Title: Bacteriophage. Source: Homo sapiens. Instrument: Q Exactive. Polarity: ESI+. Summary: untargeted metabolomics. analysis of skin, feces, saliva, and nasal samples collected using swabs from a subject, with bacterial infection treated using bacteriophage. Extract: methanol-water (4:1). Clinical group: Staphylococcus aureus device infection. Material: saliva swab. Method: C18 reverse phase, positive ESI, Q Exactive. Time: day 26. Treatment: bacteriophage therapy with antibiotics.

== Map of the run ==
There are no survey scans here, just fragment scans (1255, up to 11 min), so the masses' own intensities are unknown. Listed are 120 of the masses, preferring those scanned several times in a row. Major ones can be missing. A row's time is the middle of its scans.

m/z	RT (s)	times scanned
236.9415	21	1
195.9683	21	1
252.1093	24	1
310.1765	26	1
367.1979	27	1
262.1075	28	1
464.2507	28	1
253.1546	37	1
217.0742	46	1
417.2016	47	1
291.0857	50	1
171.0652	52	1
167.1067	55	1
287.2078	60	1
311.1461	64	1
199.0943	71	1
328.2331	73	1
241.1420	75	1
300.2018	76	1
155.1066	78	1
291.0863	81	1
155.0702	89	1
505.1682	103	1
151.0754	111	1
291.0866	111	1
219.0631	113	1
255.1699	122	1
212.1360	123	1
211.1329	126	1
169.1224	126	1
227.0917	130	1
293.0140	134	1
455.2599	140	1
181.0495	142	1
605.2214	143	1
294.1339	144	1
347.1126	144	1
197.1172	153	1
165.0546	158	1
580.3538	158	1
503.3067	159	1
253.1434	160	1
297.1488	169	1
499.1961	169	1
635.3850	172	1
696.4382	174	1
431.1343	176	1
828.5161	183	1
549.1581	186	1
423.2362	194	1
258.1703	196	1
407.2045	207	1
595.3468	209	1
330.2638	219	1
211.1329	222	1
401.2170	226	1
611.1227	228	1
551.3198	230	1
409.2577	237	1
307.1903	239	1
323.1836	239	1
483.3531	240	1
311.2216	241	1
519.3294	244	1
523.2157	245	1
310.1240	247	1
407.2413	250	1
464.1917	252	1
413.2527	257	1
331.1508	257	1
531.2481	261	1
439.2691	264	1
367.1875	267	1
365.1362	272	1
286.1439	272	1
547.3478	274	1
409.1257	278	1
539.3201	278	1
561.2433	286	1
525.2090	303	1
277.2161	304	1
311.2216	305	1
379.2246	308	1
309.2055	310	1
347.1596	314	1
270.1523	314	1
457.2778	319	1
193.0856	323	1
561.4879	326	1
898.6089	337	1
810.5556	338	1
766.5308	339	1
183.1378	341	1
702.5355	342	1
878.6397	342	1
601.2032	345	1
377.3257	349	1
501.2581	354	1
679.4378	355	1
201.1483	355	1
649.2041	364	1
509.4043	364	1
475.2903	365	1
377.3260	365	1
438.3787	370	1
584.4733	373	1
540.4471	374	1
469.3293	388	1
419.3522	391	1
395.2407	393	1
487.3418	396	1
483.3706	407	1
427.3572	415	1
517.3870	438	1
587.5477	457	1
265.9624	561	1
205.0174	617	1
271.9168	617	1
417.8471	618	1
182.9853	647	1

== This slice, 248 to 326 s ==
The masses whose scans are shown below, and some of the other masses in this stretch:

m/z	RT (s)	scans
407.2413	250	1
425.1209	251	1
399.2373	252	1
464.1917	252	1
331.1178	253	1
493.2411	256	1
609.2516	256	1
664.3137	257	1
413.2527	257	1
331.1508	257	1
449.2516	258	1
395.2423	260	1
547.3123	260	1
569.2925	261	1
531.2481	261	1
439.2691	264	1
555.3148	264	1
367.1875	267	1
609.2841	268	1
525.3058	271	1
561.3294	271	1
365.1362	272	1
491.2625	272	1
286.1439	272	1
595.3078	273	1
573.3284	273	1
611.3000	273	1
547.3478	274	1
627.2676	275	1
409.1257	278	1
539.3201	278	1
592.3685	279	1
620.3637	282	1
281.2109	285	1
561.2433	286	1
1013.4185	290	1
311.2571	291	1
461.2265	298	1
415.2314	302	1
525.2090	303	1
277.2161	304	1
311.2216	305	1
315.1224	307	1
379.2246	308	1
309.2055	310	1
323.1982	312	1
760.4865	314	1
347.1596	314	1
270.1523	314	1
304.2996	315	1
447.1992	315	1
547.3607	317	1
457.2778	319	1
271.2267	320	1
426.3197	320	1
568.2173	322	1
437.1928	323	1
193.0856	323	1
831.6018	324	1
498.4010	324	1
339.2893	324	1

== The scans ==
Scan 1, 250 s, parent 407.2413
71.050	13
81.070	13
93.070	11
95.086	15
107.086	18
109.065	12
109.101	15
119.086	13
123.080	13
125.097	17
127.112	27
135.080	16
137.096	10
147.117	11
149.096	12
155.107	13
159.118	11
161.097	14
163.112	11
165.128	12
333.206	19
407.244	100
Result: Fragments with one fitting formula: 165.128 C11H17O+, 163.112 C11H15O+, 155.107 C9H15O2+, 149.096 C10H13O+, 147.117 C11H15+, 137.096 C9H13O+, 135.080 C9H11O+, 127.112 C8H15O+, 125.097 C8H13O+, 123.080 C8H11O+, 119.086 C9H11+, 109.101 C8H13+, 109.065 C7H9O+, 107.086 C8H11+, 95.086 C7H11+, 93.070 C7H9+, 81.070 C6H9+, 71.050 C4H7O+. Ranked ion formulas (unconfirmed): C23H35O6+, score 0.41. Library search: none. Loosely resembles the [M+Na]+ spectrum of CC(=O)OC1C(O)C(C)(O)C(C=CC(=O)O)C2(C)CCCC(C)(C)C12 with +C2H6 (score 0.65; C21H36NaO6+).

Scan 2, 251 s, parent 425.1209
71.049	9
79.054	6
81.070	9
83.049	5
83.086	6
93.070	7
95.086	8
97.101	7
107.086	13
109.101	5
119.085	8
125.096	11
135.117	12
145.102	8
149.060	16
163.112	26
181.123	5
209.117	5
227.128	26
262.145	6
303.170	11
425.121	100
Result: Ranked ion formulas (unconfirmed): C16H26O11P+, score 0.55; C21H22NaO8+, score 0.36. Assuming C16H26O11P+: peaks explained: 227.128 C12H19O4+, 209.117 C12H17O3+, 181.123 C11H17O2+, 163.112 C11H15O+, 149.060 C9H9O2+, 145.102 C11H13+, 135.117 C10H15+, 125.096 C8H13O+, 119.085 C9H11+, 109.101 C8H13+, 107.086 C8H11+, 97.101 C7H13+, 95.086 C7H11+, 93.070 C7H9+, 83.086 C6H11+, 83.049 C5H7O+, 81.070 C6H9+, 79.054 C6H7+, 71.049 C4H7O+. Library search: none.

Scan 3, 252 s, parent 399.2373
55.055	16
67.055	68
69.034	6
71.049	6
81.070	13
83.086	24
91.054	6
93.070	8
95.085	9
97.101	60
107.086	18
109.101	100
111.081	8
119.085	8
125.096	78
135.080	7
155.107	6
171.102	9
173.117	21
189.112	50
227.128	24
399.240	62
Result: C21H35O7+; most likely C21H34O7 as [M+H]+. No structure assigned. Confidence 0.72.
Annotated peaks:
  55.055 C4H7+
  67.055 C5H7+
  69.034 C4H5O+
  71.049 C4H7O+
  81.070 C6H9+
  83.086 C6H11+
  91.054 C7H7+
  93.070 C7H9+
  95.085 C7H11+
  97.101 C7H13+
  107.086 C8H11+
  109.101 C8H13+
  111.081 C7H11O+
  119.085 C9H11+
  125.096 C8H13O+
  135.080 C9H11O+
  155.107 C9H15O2+
  171.102 C9H15O3+
  173.117 C9H17O3+
  189.112 C9H17O4+
  227.128 C12H19O4+
  399.240 C21H35O7+ precursor

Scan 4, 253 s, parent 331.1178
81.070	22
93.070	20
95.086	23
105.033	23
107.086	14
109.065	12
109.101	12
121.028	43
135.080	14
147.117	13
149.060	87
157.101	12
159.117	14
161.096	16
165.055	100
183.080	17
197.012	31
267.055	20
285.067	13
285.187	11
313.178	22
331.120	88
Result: Tentative composition C18H19O6+. Confidence 0.82.
Structure candidates for C18H18O6 [M+H]+, most likely first:
  O=C(OCCOCCOC(=O)c1ccc(O)cc1)c1ccccc1 (in silico): 0.09
  O=C(OCCOCCOC(=O)c1ccccc1O)c1ccccc1 (in silico): 0.08
  something else: 0.83
Annotated peaks:
  81.070 C6H9+
  93.070 C7H9+
  95.086 C7H11+
  105.033 C7H5O+
  107.086 C8H11+
  109.065 C7H9O+
  109.101 C8H13+
  121.028 C7H5O2+
  135.080 C9H11O+
  147.117 C11H15+
  149.060 C9H9O2+
  157.101 C12H13+
  159.117 C12H15+
  161.096 C11H13O+
  165.055 C9H9O3+
  183.080 C13H11O+
  331.120 C18H19O6+ precursor

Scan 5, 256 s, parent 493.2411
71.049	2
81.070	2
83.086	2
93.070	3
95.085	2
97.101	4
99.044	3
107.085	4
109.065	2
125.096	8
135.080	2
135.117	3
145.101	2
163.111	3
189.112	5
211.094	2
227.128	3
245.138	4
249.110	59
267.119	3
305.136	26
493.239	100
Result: C24H38NaO9+; most likely C24H38O9 as [M+Na]+. No structure assigned. Confidence 0.85.
Annotated peaks:
  93.070 C7H9+
  95.085 C7H11+
  97.101 C7H13+
  99.044 C5H7O2+
  107.085 C8H11+
  125.096 C8H13O+
  135.117 C10H15+
  163.111 C11H15O+
  189.112 C9H17O4+
  227.128 C12H19O4+
  245.138 C12H21O5+
  249.110 C12H18NaO4+
  305.136 C15H22NaO5+
  493.239 C24H38NaO9+ precursor

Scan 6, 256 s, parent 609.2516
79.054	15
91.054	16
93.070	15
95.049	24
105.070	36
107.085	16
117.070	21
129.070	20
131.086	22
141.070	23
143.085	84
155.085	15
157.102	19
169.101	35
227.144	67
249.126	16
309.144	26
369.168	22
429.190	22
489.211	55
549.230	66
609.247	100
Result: Losses from the precursor: C2H4O2 to 549.230, C6H12O6 to 429.190. Fragments with one fitting formula: 169.101 C13H13+, 157.102 C12H13+, 155.085 C12H11+, 143.085 C11H11+, 141.070 C11H9+, 131.086 C10H11+, 129.070 C10H9+, 117.070 C9H9+, 107.085 C8H11+, 105.070 C8H9+, 95.049 C6H7O+, 93.070 C7H9+, 91.054 C7H7+, 79.054 C6H7+. Commonly read as 91.054 (benzyl or tropylium), though other structures fit. Ranked ion formulas (unconfirmed): C28H42NaO13+, score 0.17. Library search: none.

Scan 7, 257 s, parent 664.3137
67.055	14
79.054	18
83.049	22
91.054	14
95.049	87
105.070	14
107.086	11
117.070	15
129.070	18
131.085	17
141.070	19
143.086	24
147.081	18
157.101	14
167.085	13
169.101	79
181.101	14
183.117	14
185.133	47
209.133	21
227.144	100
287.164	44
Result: Fragments with one fitting formula: 169.101 C13H13+, 157.101 C12H13+, 143.086 C11H11+, 141.070 C11H9+, 131.085 C10H11+, 129.070 C10H9+, 117.070 C9H9+, 107.086 C8H11+, 105.070 C8H9+, 95.049 C6H7O+, 91.054 C7H7+, 83.049 C5H7O+, 79.054 C6H7+, 67.055 C5H7+. Ranked ion formulas (unconfirmed): C37H46NO10+, score 0.09. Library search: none.

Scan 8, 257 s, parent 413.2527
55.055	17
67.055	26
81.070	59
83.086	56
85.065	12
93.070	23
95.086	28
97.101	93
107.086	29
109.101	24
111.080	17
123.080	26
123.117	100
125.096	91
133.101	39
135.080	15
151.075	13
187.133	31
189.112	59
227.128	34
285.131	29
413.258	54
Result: Ranked ion formulas (unconfirmed): C22H37O7+, score 0.78. Assuming C22H37O7+: peaks explained: 227.128 C12H19O4+, 189.112 C9H17O4+, 187.133 C10H19O3+, 151.075 C9H11O2+, 135.080 C9H11O+, 133.101 C10H13+, 125.096 C8H13O+, 123.117 C9H15+, 123.080 C8H11O+, 111.080 C7H11O+, 109.101 C8H13+, 107.086 C8H11+, 97.101 C7H13+, 95.086 C7H11+, 93.070 C7H9+, 85.065 C5H9O+, 83.086 C6H11+, 81.070 C6H9+, 67.055 C5H7+, 55.055 C4H7+. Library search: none. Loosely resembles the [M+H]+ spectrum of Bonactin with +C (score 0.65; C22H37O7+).

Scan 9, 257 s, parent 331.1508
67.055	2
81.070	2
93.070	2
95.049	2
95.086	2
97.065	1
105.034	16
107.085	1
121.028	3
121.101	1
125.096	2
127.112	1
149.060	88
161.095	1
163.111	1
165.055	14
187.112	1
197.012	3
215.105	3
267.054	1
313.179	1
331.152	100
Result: C17H24NaO5+; most likely C17H24O5 as [M+Na]+. No structure assigned. This scan alone may not settle the call. Confidence 0.74.
Annotated peaks:
  105.034 C7H5O+
  149.060 C9H9O2+
  165.055 C9H9O3+
  331.152 C17H24NaO5+ precursor

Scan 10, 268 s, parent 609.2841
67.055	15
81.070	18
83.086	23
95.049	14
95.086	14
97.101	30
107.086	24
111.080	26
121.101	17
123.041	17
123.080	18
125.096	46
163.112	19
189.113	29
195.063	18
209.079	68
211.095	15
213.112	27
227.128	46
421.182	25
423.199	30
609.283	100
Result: Fragments with one fitting formula: 163.112 C11H15O+, 125.096 C8H13O+, 123.080 C8H11O+, 121.101 C9H13+, 111.080 C7H11O+, 107.086 C8H11+, 97.101 C7H13+, 95.086 C7H11+, 95.049 C6H7O+, 83.086 C6H11+, 81.070 C6H9+, 67.055 C5H7+. No confident formula. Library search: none.

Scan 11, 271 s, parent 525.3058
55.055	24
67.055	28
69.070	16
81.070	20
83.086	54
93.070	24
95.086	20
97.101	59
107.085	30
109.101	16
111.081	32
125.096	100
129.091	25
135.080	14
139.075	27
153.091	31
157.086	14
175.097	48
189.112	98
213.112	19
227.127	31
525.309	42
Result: Tentative composition C28H45O9+. Another ion of the same compound would help confirm this. Confidence 0.72.
Annotated peaks:
  55.055 C4H7+
  67.055 C5H7+
  69.070 C5H9+
  81.070 C6H9+
  83.086 C6H11+
  93.070 C7H9+
  95.086 C7H11+
  97.101 C7H13+
  107.085 C8H11+
  109.101 C8H13+
  111.081 C7H11O+
  125.096 C8H13O+
  129.091 C7H13O2+
  135.080 C9H11O+
  139.075 C8H11O2+
  153.091 C9H13O2+
  157.086 C8H13O3+
  175.097 C8H15O4+
  189.112 C9H17O4+
  213.112 C11H17O4+
  227.127 C12H19O4+
  525.309 C28H45O9+ precursor

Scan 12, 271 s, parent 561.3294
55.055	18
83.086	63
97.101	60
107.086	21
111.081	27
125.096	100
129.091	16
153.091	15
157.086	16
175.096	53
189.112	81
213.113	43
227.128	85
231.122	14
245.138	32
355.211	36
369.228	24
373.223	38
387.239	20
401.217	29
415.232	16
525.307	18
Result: Tentative composition C28H49O11+.
Annotated peaks:
  55.055 C4H7+
  83.086 C6H11+
  97.101 C7H13+
  107.086 C8H11+
  111.081 C7H11O+
  125.096 C8H13O+
  129.091 C7H13O2+
  153.091 C9H13O2+
  157.086 C8H13O3+
  175.096 C8H15O4+
  189.112 C9H17O4+
  213.113 C11H17O4+
  227.128 C12H19O4+
  245.138 C12H21O5+
  355.211 C19H31O6+
  369.228 C20H33O6+
  373.223 C19H33O7+
  387.239 C20H35O7+
  401.217 C20H33O8+
  415.232 C21H35O8+
  525.307 C28H45O9+ loss of 2 H2O

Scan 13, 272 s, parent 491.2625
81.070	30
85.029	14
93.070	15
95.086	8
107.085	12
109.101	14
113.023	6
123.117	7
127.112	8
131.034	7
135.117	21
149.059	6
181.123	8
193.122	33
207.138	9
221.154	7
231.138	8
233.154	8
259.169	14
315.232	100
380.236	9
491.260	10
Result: Fragments with one fitting formula: 135.117 C10H15+, 131.034 C5H7O4+, 127.112 C8H15O+, 123.117 C9H15+, 113.023 C5H5O3+, 109.101 C8H13+, 107.085 C8H11+, 95.086 C7H11+, 93.070 C7H9+, 85.029 C4H5O2+, 81.070 C6H9+. Ranked ion formulas (unconfirmed): C27H39O8+, score 0.26. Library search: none.

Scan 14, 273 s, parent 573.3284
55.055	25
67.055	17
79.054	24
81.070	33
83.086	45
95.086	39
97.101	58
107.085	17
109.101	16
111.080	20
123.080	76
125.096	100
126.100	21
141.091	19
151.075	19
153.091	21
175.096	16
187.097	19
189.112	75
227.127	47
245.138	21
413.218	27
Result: Ranked ion formulas (unconfirmed): C30H45N4O7+, score 0.51; C29H49O11+, score 0.47. The first would be C30H44N4O7 as [M+H]+. Assuming C30H45N4O7+: assigned ions: 413.218 C22H29N4O4+, 245.138 C12H21O5+, 227.127 C12H19O4+, 189.112 C9H17O4+, 187.097 C9H15O4+, 175.096 C8H15O4+, 153.091 C9H13O2+, 151.075 C9H11O2+, 141.091 C8H13O2+, 125.096 C8H13O+, 123.080 C8H11O+, 111.080 C7H11O+, 109.101 C8H13+, 107.085 C8H11+, 97.101 C7H13+, 95.086 C7H11+, 83.086 C6H11+, 81.070 C6H9+, 79.054 C6H7+, 67.055 C5H7+, 55.055 C4H7+. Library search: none.

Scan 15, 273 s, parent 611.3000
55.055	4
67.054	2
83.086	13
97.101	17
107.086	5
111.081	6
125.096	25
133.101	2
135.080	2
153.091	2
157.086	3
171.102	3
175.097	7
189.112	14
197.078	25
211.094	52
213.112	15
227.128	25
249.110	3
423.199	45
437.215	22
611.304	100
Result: Fragments with one fitting formula: 171.102 C9H15O3+, 157.086 C8H13O3+, 125.096 C8H13O+, 111.081 C7H11O+, 107.086 C8H11+, 97.101 C7H13+, 83.086 C6H11+, 55.055 C4H7+. No confident formula. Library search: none.

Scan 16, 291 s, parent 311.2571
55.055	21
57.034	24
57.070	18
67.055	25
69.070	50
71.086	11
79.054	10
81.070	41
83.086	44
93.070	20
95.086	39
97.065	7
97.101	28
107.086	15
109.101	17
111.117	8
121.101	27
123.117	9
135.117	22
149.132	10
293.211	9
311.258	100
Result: A weak lead: MG 16:1, C19H36O4, [M+H-H2O]+. Confidence 0.53.
Annotated peaks:
  55.055 C4H7+
  57.034 C3H5O+
  57.070 C4H9+
  67.055 C5H7+
  69.070 C5H9+
  71.086 C5H11+
  79.054 C6H7+
  81.070 C6H9+
  83.086 C6H11+
  93.070 C7H9+
  95.086 C7H11+
  97.065 C6H9O+
  97.101 C7H13+
  107.086 C8H11+
  109.101 C8H13+
  111.117 C8H15+
  121.101 C9H13+
  123.117 C9H15+
  135.117 C10H15+
  149.132 C11H17+
  311.258 C19H35O3+ precursor

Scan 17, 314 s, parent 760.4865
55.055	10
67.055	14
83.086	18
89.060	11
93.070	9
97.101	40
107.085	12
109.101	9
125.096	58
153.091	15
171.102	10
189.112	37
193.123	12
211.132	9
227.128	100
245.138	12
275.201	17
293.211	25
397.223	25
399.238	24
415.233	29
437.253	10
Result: C39H70NO13+; most likely C39H66O13 as [M+NH4]+. No structure assigned. Confidence 0.84.
Annotated peaks:
  55.055 C4H7+
  67.055 C5H7+
  83.086 C6H11+
  89.060 C4H9O2+
  93.070 C7H9+
  97.101 C7H13+
  107.085 C8H11+
  109.101 C8H13+
  125.096 C8H13O+
  153.091 C9H13O2+
  171.102 C9H15O3+
  189.112 C9H17O4+
  193.123 C12H17O2+
  211.132 C12H19O3+
  227.128 C12H19O4+
  245.138 C12H21O5+
  275.201 C18H27O2+
  293.211 C18H29O3+
  397.223 C21H33O7+
  399.238 C21H35O7+
  415.233 C21H35O8+
  437.253 C24H37O7+

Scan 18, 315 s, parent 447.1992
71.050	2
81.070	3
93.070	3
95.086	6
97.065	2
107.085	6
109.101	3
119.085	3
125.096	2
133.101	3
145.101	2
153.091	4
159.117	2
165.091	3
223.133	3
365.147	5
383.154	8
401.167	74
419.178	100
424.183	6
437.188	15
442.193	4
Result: Fragments with one fitting formula: 107.085 C8H11+, 95.086 C7H11+. No confident formula. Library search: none.

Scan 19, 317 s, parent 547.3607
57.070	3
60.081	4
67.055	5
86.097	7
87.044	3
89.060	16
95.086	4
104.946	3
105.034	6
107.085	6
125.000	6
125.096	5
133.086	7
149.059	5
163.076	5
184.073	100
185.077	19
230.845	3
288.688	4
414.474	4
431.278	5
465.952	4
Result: Fragments with one fitting formula: 133.086 C6H13O3+, 107.085 C8H11+, 89.060 C4H9O2+, 86.097 C5H12N+, 67.055 C5H7+. Commonly read as 89.060 (polyethylene glycol unit), though other structures fit. No confident formula. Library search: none.

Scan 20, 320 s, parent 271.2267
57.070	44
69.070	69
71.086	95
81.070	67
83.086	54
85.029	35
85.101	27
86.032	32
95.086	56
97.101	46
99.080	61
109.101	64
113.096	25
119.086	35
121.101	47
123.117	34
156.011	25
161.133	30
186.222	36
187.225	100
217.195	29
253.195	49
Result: C16H31O3+; most likely C16H30O3 as [M+H]+. No structure assigned. Confidence 0.77.
Annotated peaks:
  57.070 C4H9+
  69.070 C5H9+
  71.086 C5H11+
  81.070 C6H9+
  83.086 C6H11+
  85.029 C4H5O2+
  85.101 C6H13+
  95.086 C7H11+
  97.101 C7H13+
  99.080 C6H11O+
  109.101 C8H13+
  113.096 C7H13O+
  119.086 C9H11+
  121.101 C9H13+
  123.117 C9H15+
  217.195 C16H25+ loss of 3 H2O

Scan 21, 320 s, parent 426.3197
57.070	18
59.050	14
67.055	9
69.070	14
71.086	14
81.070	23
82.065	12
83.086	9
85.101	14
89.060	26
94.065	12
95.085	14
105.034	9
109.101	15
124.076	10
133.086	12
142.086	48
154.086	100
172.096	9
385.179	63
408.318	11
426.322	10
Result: Fragments with one fitting formula: 154.086 C8H12NO2+, 142.086 C7H12NO2+, 133.086 C6H13O3+, 124.076 C7H10NO+, 109.101 C8H13+, 95.085 C7H11+, 94.065 C6H8N+, 89.060 C4H9O2+, 85.101 C6H13+, 83.086 C6H11+, 82.065 C5H8N+, 81.070 C6H9+, 71.086 C5H11+, 69.070 C5H9+, 67.055 C5H7+, 59.050 C3H7O+, 57.070 C4H9+. Commonly read as 89.060 (polyethylene glycol unit), though other structures fit. No confident formula. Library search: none.

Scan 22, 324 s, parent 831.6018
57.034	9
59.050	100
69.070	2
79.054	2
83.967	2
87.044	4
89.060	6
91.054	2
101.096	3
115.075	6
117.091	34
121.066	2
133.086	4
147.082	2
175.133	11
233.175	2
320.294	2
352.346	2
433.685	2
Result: Likely CC(O)COC(C)COC(C)COC(C)COC(C)COC(C)COC(C)COC(C)COC(C)COC(C)COC(C)COC(C)COC(C)COC(C)CO (C42H86O15, [M+H]+). Confidence 0.78. Class: Organooxygen compounds.
Structure candidates for C42H86O15 [M+H]+, most likely first:
  CC(O)COC(C)COC(C)COC(C)COC(C)COC(C)COC(C)COC(C)COC(C)COC(C)COC(C)COC(C)COC(C)COC(C)CO: 0.78
  something else: 0.22
Annotated peaks:
  57.034 C3H5O+
  59.050 C3H7O+
  89.060 C4H9O2+ from *COC(C)CO
  115.075 C6H11O2+
  117.091 C6H13O2+
  175.133 C9H19O3+

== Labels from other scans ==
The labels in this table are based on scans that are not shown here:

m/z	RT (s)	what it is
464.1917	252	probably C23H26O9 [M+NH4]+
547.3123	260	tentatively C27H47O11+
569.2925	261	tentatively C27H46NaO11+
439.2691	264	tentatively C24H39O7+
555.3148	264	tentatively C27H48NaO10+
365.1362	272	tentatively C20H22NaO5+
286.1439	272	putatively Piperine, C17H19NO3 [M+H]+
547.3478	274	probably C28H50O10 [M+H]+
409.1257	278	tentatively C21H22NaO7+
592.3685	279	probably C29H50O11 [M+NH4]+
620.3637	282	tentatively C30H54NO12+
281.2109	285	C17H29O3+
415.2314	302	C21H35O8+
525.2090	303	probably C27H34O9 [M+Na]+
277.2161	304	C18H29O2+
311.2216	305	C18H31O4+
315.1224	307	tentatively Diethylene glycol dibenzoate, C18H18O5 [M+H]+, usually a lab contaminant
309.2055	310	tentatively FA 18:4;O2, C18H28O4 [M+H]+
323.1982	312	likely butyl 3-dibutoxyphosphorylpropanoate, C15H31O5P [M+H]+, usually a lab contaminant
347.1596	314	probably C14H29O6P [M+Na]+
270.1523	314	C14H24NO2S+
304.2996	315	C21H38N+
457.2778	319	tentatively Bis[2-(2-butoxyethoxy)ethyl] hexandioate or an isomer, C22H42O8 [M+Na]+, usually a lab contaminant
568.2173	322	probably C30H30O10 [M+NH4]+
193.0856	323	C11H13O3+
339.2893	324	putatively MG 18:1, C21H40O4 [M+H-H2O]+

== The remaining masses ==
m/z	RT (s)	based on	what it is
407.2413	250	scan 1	unknown
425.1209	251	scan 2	unknown
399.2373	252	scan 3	probably C21H34O7 [M+H]+
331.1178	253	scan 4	tentatively C18H19O6+
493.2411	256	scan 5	probably C24H38O9 [M+Na]+
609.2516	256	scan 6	unknown
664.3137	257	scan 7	unknown
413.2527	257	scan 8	unknown
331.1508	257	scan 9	probably C17H24O5 [M+Na]+
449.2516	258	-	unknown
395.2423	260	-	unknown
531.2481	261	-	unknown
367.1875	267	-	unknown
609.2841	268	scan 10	unknown
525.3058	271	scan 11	tentatively C28H45O9+
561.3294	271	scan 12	tentatively C28H49O11+
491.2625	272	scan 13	unknown
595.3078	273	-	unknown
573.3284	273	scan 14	unknown
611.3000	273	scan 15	unknown
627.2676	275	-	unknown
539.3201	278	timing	probably [M+H-2H2O]+ of the molecule that gives 592.3685 (C29H50O11)
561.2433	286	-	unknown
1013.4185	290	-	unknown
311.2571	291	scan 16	tentatively MG 16:1, C19H36O4 [M+H-H2O]+
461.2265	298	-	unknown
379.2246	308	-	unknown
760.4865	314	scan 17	probably C39H66O13 [M+NH4]+
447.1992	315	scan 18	unknown
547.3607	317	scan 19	unknown
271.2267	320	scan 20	probably C16H30O3 [M+H]+
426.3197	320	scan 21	unknown
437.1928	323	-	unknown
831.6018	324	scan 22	likely CC(O)COC(C)COC(C)COC(C)COC(C)COC(C)COC(C)COC(C)COC(C)COC(C)COC(C)COC(C)COC(C)COC(C)CO, C42H86O15 [M+H]+, usually a lab contaminant
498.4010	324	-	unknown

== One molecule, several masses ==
- At 279 s, 2 masses probably come from one molecule, C29H50O11: 592.3685 [M+NH4]+ and 539.3201 [M+H-2H2O]+.